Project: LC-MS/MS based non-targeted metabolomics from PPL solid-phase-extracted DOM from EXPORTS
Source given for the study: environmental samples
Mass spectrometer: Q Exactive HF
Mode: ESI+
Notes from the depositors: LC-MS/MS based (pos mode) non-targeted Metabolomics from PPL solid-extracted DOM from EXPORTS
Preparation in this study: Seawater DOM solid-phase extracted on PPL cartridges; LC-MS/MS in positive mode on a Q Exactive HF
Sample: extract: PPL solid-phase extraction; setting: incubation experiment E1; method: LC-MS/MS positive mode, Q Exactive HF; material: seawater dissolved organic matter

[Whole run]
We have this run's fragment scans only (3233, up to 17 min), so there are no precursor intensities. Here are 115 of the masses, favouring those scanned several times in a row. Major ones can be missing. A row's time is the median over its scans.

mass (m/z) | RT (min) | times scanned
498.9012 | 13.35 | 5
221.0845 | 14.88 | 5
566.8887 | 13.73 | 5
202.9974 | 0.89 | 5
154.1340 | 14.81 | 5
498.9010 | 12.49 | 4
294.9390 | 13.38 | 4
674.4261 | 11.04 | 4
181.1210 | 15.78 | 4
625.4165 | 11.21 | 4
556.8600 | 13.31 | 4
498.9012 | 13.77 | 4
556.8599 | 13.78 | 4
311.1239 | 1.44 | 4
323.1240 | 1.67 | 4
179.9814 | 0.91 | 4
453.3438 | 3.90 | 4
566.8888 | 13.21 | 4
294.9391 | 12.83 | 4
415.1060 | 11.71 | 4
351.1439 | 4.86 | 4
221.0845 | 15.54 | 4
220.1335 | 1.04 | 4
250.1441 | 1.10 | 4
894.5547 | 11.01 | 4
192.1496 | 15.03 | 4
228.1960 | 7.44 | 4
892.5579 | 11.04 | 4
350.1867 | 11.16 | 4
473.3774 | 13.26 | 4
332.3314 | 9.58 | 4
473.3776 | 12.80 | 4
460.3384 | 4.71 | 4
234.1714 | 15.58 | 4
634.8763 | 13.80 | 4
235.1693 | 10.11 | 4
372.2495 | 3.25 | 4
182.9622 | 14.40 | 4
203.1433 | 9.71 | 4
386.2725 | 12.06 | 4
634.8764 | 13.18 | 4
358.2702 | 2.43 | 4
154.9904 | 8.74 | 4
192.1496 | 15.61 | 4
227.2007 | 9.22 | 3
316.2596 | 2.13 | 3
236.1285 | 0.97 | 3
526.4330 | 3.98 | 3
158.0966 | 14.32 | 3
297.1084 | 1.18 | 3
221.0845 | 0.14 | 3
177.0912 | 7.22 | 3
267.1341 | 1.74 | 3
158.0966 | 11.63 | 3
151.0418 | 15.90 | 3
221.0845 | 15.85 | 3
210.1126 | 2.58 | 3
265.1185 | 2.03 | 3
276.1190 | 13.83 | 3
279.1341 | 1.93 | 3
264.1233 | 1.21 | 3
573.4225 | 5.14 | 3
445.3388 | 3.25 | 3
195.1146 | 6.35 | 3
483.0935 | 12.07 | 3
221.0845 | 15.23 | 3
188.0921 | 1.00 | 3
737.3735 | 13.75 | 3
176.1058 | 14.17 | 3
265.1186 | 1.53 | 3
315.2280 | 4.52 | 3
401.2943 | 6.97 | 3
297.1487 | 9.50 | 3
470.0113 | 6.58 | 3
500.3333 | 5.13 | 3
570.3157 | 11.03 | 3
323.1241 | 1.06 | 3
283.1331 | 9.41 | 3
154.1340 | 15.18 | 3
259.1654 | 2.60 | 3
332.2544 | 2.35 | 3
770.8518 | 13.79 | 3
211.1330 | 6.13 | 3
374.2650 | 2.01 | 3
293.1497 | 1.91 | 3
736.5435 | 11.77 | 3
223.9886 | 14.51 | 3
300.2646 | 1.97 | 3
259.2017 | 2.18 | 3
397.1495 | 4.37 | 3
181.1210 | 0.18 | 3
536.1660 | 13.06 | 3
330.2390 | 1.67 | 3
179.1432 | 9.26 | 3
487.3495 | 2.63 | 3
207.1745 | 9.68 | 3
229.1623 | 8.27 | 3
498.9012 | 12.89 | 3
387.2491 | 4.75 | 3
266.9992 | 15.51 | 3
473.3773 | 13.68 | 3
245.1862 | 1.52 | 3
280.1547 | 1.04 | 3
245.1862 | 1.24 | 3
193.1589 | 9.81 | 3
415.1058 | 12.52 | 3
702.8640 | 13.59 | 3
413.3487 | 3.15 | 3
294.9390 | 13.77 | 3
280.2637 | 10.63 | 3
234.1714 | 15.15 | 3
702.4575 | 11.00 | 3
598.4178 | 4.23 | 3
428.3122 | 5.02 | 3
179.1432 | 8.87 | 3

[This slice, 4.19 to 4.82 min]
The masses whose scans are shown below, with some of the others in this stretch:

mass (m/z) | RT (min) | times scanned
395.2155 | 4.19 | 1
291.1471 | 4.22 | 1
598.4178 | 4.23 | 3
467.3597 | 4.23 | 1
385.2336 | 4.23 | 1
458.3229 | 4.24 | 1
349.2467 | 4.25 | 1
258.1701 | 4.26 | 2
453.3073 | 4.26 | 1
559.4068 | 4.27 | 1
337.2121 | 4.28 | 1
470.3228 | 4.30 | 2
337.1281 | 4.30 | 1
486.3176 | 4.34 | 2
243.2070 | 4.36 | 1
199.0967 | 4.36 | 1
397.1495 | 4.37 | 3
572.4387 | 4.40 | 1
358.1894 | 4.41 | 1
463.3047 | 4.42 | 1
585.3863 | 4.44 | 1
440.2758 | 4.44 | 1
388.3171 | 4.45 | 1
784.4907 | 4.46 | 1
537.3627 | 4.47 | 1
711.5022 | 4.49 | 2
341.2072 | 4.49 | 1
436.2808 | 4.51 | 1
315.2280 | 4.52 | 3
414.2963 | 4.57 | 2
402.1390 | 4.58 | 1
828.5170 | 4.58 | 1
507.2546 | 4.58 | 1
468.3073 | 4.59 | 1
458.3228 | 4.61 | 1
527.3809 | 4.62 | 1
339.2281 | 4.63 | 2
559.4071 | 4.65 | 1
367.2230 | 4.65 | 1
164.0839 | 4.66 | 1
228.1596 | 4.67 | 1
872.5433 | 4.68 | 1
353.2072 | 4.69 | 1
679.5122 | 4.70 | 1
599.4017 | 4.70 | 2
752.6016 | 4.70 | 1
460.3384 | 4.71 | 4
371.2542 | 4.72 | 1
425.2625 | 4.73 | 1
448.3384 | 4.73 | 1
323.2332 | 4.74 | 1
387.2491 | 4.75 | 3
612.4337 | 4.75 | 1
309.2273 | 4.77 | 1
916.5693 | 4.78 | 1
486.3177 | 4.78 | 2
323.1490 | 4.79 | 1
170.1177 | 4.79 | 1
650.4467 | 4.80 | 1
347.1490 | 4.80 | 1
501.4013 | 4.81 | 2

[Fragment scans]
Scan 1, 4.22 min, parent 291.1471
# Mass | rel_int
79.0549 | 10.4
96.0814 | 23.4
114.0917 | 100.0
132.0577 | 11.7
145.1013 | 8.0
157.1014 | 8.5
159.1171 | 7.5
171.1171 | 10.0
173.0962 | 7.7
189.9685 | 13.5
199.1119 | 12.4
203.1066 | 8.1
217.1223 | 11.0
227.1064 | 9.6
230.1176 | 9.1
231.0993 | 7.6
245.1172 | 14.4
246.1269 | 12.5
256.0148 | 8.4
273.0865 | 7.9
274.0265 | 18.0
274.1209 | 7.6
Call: Ranked ion formulas (unconfirmed): C12H24N2O4P+ 0.11. Losses from the precursor: CH3NO to 246.1269. By mass alone: 171.1171 C13H15+, 159.1171 C12H15+, 157.1014 C12H13+, 145.1013 C11H13+, 114.0917 C6H12NO+, 96.0814 C6H10N+, 79.0549 C6H7+.

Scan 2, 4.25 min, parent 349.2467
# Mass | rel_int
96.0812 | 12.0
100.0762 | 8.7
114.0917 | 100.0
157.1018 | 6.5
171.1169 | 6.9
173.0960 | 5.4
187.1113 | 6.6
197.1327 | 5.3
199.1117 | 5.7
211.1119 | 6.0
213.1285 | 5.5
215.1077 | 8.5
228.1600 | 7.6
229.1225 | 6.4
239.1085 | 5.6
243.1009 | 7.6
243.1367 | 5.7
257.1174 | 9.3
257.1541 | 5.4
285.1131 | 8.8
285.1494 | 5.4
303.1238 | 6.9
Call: By mass alone: 114.0917 C6H12NO+, 100.0762 C5H10NO+, 96.0812 C6H10N+.

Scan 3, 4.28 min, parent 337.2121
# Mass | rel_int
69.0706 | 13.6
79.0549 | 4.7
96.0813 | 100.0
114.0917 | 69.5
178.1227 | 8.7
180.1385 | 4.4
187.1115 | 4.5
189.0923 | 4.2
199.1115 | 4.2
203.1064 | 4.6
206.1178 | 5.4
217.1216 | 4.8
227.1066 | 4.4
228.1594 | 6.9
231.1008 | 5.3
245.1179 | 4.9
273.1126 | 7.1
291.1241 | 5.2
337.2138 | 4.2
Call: The ion is C18H29N2O4+. May be an in-source fragment.
Peak formulas, by exact mass: 69.0706: C5H9+ | 79.0549: C6H7+ | 96.0813: C6H10N+ | 114.0917: C6H12NO+ | 178.1227: C11H16NO+ | 180.1385: C11H18NO+ | 187.1115: C13H15O+ | 189.0923: C12H13O2+ | 203.1064: C13H15O2+ | 206.1178: C12H16NO2+ | 227.1066: C15H15O2+ | 228.1594: C12H22NO3+ | 245.1179: C15H17O3+ | 337.2138: C18H29N2O4+ (precursor)

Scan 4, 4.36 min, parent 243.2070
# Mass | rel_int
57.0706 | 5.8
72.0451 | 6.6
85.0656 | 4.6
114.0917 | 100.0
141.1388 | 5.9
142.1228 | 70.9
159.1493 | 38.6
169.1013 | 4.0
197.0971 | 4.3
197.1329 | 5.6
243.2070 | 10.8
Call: C13H27N2O2+; most likely C13H26N2O2 as [M+H]+. No structure assigned.
Peak formulas, by exact mass: 57.0706: C4H9+ | 72.0451: C3H6NO+ | 85.0656: C5H9O+ | 114.0917: C6H12NO+ | 141.1388: C8H17N2+ | 142.1228: C8H16NO+ | 159.1493: C8H19N2O+ (loss of C5H8O) | 243.2070: C13H27N2O2+ (precursor)

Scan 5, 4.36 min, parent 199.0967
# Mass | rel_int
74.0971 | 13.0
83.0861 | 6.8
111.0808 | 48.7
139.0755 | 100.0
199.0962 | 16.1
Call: C10H15O4+; most likely C10H14O4 as [M+H]+. No structure assigned.
Peak formulas, by exact mass: 83.0861: C6H11+ | 111.0808: C7H11O+ (loss of C3H4O3) | 139.0755: C8H11O2+ (loss of C2H4O2) | 199.0962: C10H15O4+ (precursor)

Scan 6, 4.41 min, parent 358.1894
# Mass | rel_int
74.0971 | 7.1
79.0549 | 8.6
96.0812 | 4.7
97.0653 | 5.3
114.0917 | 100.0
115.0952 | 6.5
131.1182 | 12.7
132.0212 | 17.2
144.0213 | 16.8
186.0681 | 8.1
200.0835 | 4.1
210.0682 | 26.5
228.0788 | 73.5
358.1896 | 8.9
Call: By mass alone: 131.1182 C6H15N2O+, 114.0917 C6H12NO+, 97.0653 C6H9O+, 79.0549 C6H7+, 74.0971 C4H12N+.

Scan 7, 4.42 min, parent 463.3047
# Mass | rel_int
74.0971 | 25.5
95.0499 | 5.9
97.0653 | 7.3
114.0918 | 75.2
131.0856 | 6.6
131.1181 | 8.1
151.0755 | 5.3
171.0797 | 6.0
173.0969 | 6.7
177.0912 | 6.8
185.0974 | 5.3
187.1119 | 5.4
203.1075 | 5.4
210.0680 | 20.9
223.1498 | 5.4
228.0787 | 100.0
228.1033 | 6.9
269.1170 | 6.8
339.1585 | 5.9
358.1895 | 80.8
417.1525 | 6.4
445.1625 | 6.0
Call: By mass alone: 131.1181 C6H15N2O+, 131.0856 C10H11+, 114.0918 C6H12NO+, 97.0653 C6H9O+, 95.0499 C6H7O+, 74.0971 C4H12N+.

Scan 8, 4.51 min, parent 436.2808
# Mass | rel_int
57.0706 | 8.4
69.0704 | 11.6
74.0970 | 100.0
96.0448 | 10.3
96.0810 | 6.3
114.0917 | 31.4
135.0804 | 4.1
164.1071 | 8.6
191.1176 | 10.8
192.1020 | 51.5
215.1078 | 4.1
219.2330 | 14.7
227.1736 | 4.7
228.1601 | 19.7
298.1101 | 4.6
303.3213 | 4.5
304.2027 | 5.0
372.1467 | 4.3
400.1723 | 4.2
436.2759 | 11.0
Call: C23H38N3O5+; most likely C23H37N3O5 as [M+H]+. No structure assigned.
Peak formulas, by exact mass: 57.0706: C4H9+ | 69.0704: C5H9+ | 74.0970: C4H12N+ | 96.0448: C5H6NO+ | 96.0810: C6H10N+ | 114.0917: C6H12NO+ | 135.0804: C9H11O+ | 164.1071: C10H14NO+ | 192.1020: C11H14NO2+ | 215.1078: C14H15O2+ | 228.1601: C12H22NO3+ | 304.2027: C17H26N3O2+

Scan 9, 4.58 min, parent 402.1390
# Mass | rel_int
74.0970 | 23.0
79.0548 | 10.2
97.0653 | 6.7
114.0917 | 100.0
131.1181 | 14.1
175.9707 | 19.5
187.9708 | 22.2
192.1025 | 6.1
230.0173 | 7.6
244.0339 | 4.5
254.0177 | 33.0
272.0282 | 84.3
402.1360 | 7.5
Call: By mass alone: 131.1181 C6H15N2O+, 114.0917 C6H12NO+, 97.0653 C6H9O+, 79.0548 C6H7+, 74.0970 C4H12N+.

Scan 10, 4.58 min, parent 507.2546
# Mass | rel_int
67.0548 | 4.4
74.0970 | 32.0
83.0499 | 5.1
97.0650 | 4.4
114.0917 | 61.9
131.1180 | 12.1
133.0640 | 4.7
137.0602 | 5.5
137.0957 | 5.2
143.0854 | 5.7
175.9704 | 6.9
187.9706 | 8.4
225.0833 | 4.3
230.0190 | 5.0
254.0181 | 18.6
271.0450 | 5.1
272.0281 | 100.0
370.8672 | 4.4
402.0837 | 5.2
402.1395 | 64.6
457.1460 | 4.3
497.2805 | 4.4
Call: By mass alone: 137.0602 C8H9O2+, 131.1180 C6H15N2O+, 114.0917 C6H12NO+, 83.0499 C5H7O+, 74.0970 C4H12N+.

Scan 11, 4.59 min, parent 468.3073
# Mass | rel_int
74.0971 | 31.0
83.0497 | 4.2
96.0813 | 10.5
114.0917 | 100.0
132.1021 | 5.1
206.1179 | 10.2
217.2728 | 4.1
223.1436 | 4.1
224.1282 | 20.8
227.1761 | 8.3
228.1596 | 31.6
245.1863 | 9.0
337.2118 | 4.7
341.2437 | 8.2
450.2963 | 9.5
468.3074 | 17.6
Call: The ion is C24H42N3O6+. May be an in-source fragment.
Peak formulas, by exact mass: 74.0971: C4H12N+ | 83.0497: C5H7O+ | 96.0813: C6H10N+ | 114.0917: C6H12NO+ | 132.1021: C6H14NO2+ | 206.1179: C12H16NO2+ | 224.1282: C12H18NO3+ | 227.1761: C12H23N2O2+ | 228.1596: C12H22NO3+ | 245.1863: C12H25N2O3+ | 341.2437: C18H33N2O4+ | 468.3074: C24H42N3O6+ (precursor)

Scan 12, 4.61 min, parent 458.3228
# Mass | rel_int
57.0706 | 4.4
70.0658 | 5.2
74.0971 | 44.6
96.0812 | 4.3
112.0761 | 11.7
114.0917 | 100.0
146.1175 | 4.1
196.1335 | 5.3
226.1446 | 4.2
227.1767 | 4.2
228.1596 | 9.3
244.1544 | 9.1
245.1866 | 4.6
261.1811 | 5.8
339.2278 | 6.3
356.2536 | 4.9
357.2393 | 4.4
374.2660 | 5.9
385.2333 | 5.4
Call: C23H44N3O6+; most likely C23H43N3O6 as [M+H]+. No structure assigned.
Peak formulas, by exact mass: 57.0706: C4H9+ | 70.0658: C4H8N+ | 74.0971: C4H12N+ | 96.0812: C6H10N+ | 112.0761: C6H10NO+ | 114.0917: C6H12NO+ | 146.1175: C7H16NO2+ | 196.1335: C11H18NO2+ | 226.1446: C12H20NO3+ | 227.1767: C12H23N2O2+ | 228.1596: C12H22NO3+ | 244.1544: C12H22NO4+ | 245.1866: C12H25N2O3+ | 261.1811: C12H25N2O4+ | 357.2393: C18H33N2O5+ | 374.2660: C18H36N3O5+ (loss of C5H8O)

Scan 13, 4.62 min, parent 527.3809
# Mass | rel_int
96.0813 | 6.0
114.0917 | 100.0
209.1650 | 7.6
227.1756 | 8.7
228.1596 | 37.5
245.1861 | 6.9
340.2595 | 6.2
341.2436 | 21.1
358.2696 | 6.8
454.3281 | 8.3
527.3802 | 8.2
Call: C27H51N4O6+; most likely C27H50N4O6 as [M+H]+. No structure assigned. Class: Fatty Acyls.
Peak formulas, by exact mass: 96.0813: C6H10N+ | 114.0917: C6H12NO+ | 209.1650: C12H21N2O+ | 227.1756: C12H23N2O2+ | 228.1596: C12H22NO3+ | 245.1861: C12H25N2O3+ | 454.3281: C24H44N3O5+ (loss of C3H7NO) | 527.3802: C27H51N4O6+ (precursor)
Possible structures for C27H50N4O6 [M+H]+ (probability): 0.22 CCC(=O)NCCCCCC(=O)NCCCCCC(=O)NCCCCCC(=O)NCCCCCC(=O)O (in silico) | 0.78 other

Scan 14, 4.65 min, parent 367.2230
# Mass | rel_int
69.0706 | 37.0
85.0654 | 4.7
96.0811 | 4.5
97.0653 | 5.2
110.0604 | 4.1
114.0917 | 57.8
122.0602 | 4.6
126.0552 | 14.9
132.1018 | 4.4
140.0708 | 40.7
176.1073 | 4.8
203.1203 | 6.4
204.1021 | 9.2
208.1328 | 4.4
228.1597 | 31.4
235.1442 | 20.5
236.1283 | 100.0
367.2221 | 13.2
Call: Best ion formula, uncertain: C19H31N2O5+. This ion alone may not settle the call.
Peak formulas, by exact mass: 69.0706: C5H9+ | 85.0654: C5H9O+ | 96.0811: C6H10N+ | 97.0653: C6H9O+ | 110.0604: C6H8NO+ | 114.0917: C6H12NO+ | 122.0602: C7H8NO+ | 126.0552: C6H8NO2+ | 132.1018: C6H14NO2+ | 140.0708: C7H10NO2+ | 176.1073: C11H14NO+ | 204.1021: C12H14NO2+ | 228.1597: C12H22NO3+ | 235.1442: C13H19N2O2+ | 236.1283: C13H18NO3+ | 367.2221: C19H31N2O5+ (precursor)

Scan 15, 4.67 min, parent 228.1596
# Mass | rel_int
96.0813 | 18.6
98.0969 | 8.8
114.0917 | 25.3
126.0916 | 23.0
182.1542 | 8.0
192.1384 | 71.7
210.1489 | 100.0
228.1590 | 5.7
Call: Level 3: related to the [M+H]+ ion of swainsonine, OC1CN2CCCC(O)C2C1O, with +C4H6 (+54.0470 Da). Ion C12H22NO3+, neutral C12H21NO3. Treat the relationship as a lead only.
Peak formulas, by exact mass: 96.0813: C6H10N+ | 114.0917: C6H12NO+ | 182.1542: C11H20NO+ (loss of CH2O2) | 192.1384: C12H18NO+ (loss of 2 H2O) | 210.1489: C12H20NO2+ (loss of H2O) | 228.1590: C12H22NO3+ (precursor)

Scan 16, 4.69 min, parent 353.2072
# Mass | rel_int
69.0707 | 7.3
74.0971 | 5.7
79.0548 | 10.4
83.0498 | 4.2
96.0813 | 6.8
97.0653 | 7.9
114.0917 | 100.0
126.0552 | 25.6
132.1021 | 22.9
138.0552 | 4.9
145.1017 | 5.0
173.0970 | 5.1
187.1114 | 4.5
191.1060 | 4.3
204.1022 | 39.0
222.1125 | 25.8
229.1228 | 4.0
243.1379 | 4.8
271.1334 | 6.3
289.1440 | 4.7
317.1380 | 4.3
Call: Ranked ion formulas (unconfirmed): C18H29N2O5+ 0.49. By mass alone: 132.1021 C6H14NO2+, 126.0552 C6H8NO2+, 114.0917 C6H12NO+, 97.0653 C6H9O+, 96.0813 C6H10N+, 79.0548 C6H7+, 74.0971 C4H12N+, 69.0707 C5H9+.

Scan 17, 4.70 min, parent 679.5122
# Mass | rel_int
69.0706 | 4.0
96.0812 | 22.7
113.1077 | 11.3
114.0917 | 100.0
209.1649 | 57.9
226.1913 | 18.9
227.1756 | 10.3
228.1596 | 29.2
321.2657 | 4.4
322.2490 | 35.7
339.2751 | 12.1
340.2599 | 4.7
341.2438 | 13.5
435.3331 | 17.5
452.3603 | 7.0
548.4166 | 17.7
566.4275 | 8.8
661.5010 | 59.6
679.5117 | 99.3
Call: The ion is C36H67N6O6+. Class: Lactams.
Peak formulas, by exact mass: 69.0706: C5H9+ | 96.0812: C6H10N+ | 113.1077: C6H13N2+ | 114.0917: C6H12NO+ | 209.1649: C12H21N2O+ | 226.1913: C12H24N3O+ | 227.1756: C12H23N2O2+ | 228.1596: C12H22NO3+ | 322.2490: C16H30N6O+• | 340.2599: C18H34N3O3+ | 452.3603: C24H46N5O3+ | 679.5117: C36H67N6O6+ (precursor)

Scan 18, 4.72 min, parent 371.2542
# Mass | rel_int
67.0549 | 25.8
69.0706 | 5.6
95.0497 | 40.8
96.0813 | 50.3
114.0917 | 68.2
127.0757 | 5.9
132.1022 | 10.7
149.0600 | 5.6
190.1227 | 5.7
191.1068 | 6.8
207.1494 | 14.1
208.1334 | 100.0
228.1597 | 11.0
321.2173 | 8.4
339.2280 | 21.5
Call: C19H35N2O5+; most likely C19H34N2O5 as [M+H]+. No structure assigned.
Peak formulas, by exact mass: 67.0549: C5H7+ | 69.0706: C5H9+ | 95.0497: C6H7O+ | 96.0813: C6H10N+ | 114.0917: C6H12NO+ | 127.0757: C7H11O2+ | 132.1022: C6H14NO2+ | 149.0600: C9H9O2+ | 190.1227: C12H16NO+ | 191.1068: C12H15O2+ | 207.1494: C12H19N2O+ | 208.1334: C12H18NO2+ | 228.1597: C12H22NO3+ | 339.2280: C18H31N2O4+ (loss of CH4O)

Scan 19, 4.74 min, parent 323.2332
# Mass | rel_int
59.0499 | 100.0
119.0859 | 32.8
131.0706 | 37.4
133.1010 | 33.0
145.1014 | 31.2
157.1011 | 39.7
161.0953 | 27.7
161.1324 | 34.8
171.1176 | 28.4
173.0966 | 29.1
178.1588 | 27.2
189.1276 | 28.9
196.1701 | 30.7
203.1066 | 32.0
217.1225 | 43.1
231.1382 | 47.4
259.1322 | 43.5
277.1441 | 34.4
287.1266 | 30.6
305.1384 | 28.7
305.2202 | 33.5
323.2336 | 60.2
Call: Best ion formula, uncertain: C18H31N2O3+. This ion alone may not settle the call.
Peak formulas, by exact mass: 59.0499: C3H7O+ | 119.0859: C9H11+ | 131.0706: C6H11O3+ | 133.1010: C10H13+ | 145.1014: C11H13+ | 157.1011: C12H13+ | 161.1324: C12H17+ | 171.1176: C13H15+ | 173.0966: C12H13O+ | 178.1588: C12H20N+ | 189.1276: C13H17O+ | 196.1701: C12H22NO+ | 231.1382: C15H19O2+ | 323.2336: C18H31N2O3+ (precursor)

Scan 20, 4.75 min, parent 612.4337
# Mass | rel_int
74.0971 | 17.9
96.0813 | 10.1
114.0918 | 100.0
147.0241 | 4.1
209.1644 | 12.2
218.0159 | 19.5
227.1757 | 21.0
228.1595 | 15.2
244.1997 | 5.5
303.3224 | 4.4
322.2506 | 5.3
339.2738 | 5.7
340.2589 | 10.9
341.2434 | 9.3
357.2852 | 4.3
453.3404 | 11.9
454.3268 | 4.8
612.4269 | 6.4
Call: C31H58N5O7+; most likely C31H57N5O7 as [M+H]+. No structure assigned.
Peak formulas, by exact mass: 74.0971: C4H12N+ | 96.0813: C6H10N+ | 114.0918: C6H12NO+ | 209.1644: C10H19N5+• | 227.1757: C12H23N2O2+ | 228.1595: C12H22NO3+ | 322.2506: C18H32N3O2+
Possible structures for C31H57N5O7 [M+H]+ (probability): 0.10 COC(=O)CCCCC(=O)NCCCCCC(=O)NCCCCCC(=O)NCCCCCC(=O)NCCCCCC(N)=O (in silico) | 0.90 other

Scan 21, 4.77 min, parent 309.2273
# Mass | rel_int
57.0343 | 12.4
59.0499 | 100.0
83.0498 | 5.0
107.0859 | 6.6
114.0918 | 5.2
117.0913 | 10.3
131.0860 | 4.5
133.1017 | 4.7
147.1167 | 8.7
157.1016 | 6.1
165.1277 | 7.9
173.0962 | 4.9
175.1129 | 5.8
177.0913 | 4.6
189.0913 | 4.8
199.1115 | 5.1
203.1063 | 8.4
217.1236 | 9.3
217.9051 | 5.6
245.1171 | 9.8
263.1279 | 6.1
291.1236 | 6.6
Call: Tentatively PPG (5), CC(O)COC(C)COC(C)COC(C)COC(C)CO or a related isomer (C15H32O6, [M+H]+).
Peak formulas, by exact mass: 57.0343: C3H5O+ | 59.0499: C3H7O+ | 83.0498: C5H7O+ | 107.0859: C8H11+ | 117.0913: C6H13O2+ | 131.0860: C10H11+ | 133.1017: C10H13+ | 147.1167: C11H15+ | 157.1016: C12H13+ | 165.1277: C11H17O+
Possible structures for C15H32O6 [M+H]+ (probability): 0.43 PPG (5), CC(O)COC(C)COC(C)COC(C)COC(C)CO | 0.16 CC(O)COC(C)COCC(C)OCC(C)OCC(C)O | 0.04 CC(O)COCC(C)OC(C)COCC(C)OC(C)CO | 0.37 other

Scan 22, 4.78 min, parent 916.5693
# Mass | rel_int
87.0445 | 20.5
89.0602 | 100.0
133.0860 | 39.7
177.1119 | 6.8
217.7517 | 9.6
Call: Likely OCCOCCOCCOCCOCCOCCOCCOCCOCCOCCOCCOCCOCCOCCOCCOCCOCCOCCOCCOCCO (C40H82O21, [M+NH4]+). Class: Organooxygen compounds.
Peak formulas, by exact mass: 87.0445: C4H7O2+ | 89.0602: C4H9O2+ | 133.0860: C6H13O3+ | 177.1119: C8H17O4+
Possible structures for C40H82O21 [M+NH4]+ (probability): 0.76 OCCOCCOCCOCCOCCOCCOCCOCCOCCOCCOCCOCCOCCOCCOCCOCCOCCOCCOCCOCCO | 0.24 other

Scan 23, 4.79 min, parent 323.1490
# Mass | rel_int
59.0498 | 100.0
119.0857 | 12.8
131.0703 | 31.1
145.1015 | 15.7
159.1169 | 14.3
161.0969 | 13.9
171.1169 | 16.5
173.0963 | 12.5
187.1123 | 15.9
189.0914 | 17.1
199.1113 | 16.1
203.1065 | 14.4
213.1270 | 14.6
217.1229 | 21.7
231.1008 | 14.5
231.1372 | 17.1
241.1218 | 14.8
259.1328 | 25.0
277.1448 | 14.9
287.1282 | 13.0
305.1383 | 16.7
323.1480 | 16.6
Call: C17H23O6+; most likely C17H22O6 as [M+H]+. No structure assigned.
Peak formulas, by exact mass: 59.0498: C3H7O+ | 119.0857: C9H11+ | 131.0703: C6H11O3+ | 145.1015: C11H13+ | 159.1169: C12H15+ | 161.0969: C11H13O+ | 171.1169: C13H15+ | 173.0963: C12H13O+ | 187.1123: C13H15O+ | 189.0914: C12H13O2+ | 203.1065: C13H15O2+ | 217.1229: C14H17O2+ | 277.1448: C16H21O4+ (loss of CH2O2) | 287.1282: C17H19O4+ (loss of 2 H2O) | 323.1480: C17H23O6+ (precursor)

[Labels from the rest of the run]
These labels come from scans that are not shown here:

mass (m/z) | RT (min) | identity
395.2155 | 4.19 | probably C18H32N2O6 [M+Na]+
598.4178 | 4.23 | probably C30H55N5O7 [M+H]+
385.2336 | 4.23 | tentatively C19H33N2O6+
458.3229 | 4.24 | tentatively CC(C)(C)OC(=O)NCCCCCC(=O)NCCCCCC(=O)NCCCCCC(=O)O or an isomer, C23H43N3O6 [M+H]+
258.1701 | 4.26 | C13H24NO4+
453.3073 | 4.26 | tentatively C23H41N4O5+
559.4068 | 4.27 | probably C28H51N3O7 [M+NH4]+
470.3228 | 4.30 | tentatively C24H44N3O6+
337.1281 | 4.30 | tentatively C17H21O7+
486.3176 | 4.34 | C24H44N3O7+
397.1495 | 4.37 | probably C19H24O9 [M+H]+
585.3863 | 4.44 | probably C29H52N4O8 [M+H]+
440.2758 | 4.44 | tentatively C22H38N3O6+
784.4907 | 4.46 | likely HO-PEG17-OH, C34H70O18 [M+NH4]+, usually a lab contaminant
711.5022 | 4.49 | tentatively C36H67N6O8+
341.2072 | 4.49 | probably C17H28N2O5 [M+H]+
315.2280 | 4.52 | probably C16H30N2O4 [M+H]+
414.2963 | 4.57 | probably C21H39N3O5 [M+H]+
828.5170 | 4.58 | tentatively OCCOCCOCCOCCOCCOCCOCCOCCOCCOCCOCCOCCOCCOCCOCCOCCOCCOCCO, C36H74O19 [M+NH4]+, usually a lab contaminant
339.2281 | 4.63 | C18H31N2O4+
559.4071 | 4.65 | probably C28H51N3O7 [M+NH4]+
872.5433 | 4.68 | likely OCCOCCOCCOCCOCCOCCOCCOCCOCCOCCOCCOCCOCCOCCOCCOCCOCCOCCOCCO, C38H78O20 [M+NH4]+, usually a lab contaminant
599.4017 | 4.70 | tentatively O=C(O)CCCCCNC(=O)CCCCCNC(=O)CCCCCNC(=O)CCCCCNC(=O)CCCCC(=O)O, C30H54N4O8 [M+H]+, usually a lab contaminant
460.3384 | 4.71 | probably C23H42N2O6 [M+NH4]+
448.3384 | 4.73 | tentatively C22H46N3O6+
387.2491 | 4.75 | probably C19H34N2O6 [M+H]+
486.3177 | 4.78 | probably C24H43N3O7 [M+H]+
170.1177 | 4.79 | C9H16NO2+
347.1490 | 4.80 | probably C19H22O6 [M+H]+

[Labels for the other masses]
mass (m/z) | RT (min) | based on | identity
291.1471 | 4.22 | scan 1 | not assigned
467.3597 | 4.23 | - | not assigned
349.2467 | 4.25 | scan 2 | not assigned
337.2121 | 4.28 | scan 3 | C18H29N2O4+
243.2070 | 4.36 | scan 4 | probably C13H26N2O2 [M+H]+
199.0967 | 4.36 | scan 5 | probably C10H14O4 [M+H]+
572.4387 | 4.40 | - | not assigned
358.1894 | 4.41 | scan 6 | not assigned
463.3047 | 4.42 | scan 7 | not assigned
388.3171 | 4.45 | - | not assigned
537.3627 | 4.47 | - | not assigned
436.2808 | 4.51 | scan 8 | probably C23H37N3O5 [M+H]+
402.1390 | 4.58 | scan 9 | not assigned
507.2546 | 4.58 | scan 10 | not assigned
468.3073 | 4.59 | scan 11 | C24H42N3O6+
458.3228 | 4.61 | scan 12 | probably C23H43N3O6 [M+H]+
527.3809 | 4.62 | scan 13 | probably C27H50N4O6 [M+H]+
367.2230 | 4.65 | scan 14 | tentatively C19H31N2O5+
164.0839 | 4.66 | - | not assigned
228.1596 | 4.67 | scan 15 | probably C12H21NO3 [M+H]+
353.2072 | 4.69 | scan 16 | not assigned
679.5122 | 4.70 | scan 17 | C36H67N6O6+
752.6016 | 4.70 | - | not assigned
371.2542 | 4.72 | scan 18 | probably C19H34N2O5 [M+H]+
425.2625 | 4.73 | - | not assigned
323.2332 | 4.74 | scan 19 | tentatively C18H31N2O3+
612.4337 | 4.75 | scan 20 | probably C31H57N5O7 [M+H]+
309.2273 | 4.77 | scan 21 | tentatively PPG (5) or an isomer, C15H32O6 [M+H]+, usually a lab contaminant
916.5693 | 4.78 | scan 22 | likely OCCOCCOCCOCCOCCOCCOCCOCCOCCOCCOCCOCCOCCOCCOCCOCCOCCOCCOCCOCCO, C40H82O21 [M+NH4]+, usually a lab contaminant
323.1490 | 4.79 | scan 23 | probably C17H22O6 [M+H]+
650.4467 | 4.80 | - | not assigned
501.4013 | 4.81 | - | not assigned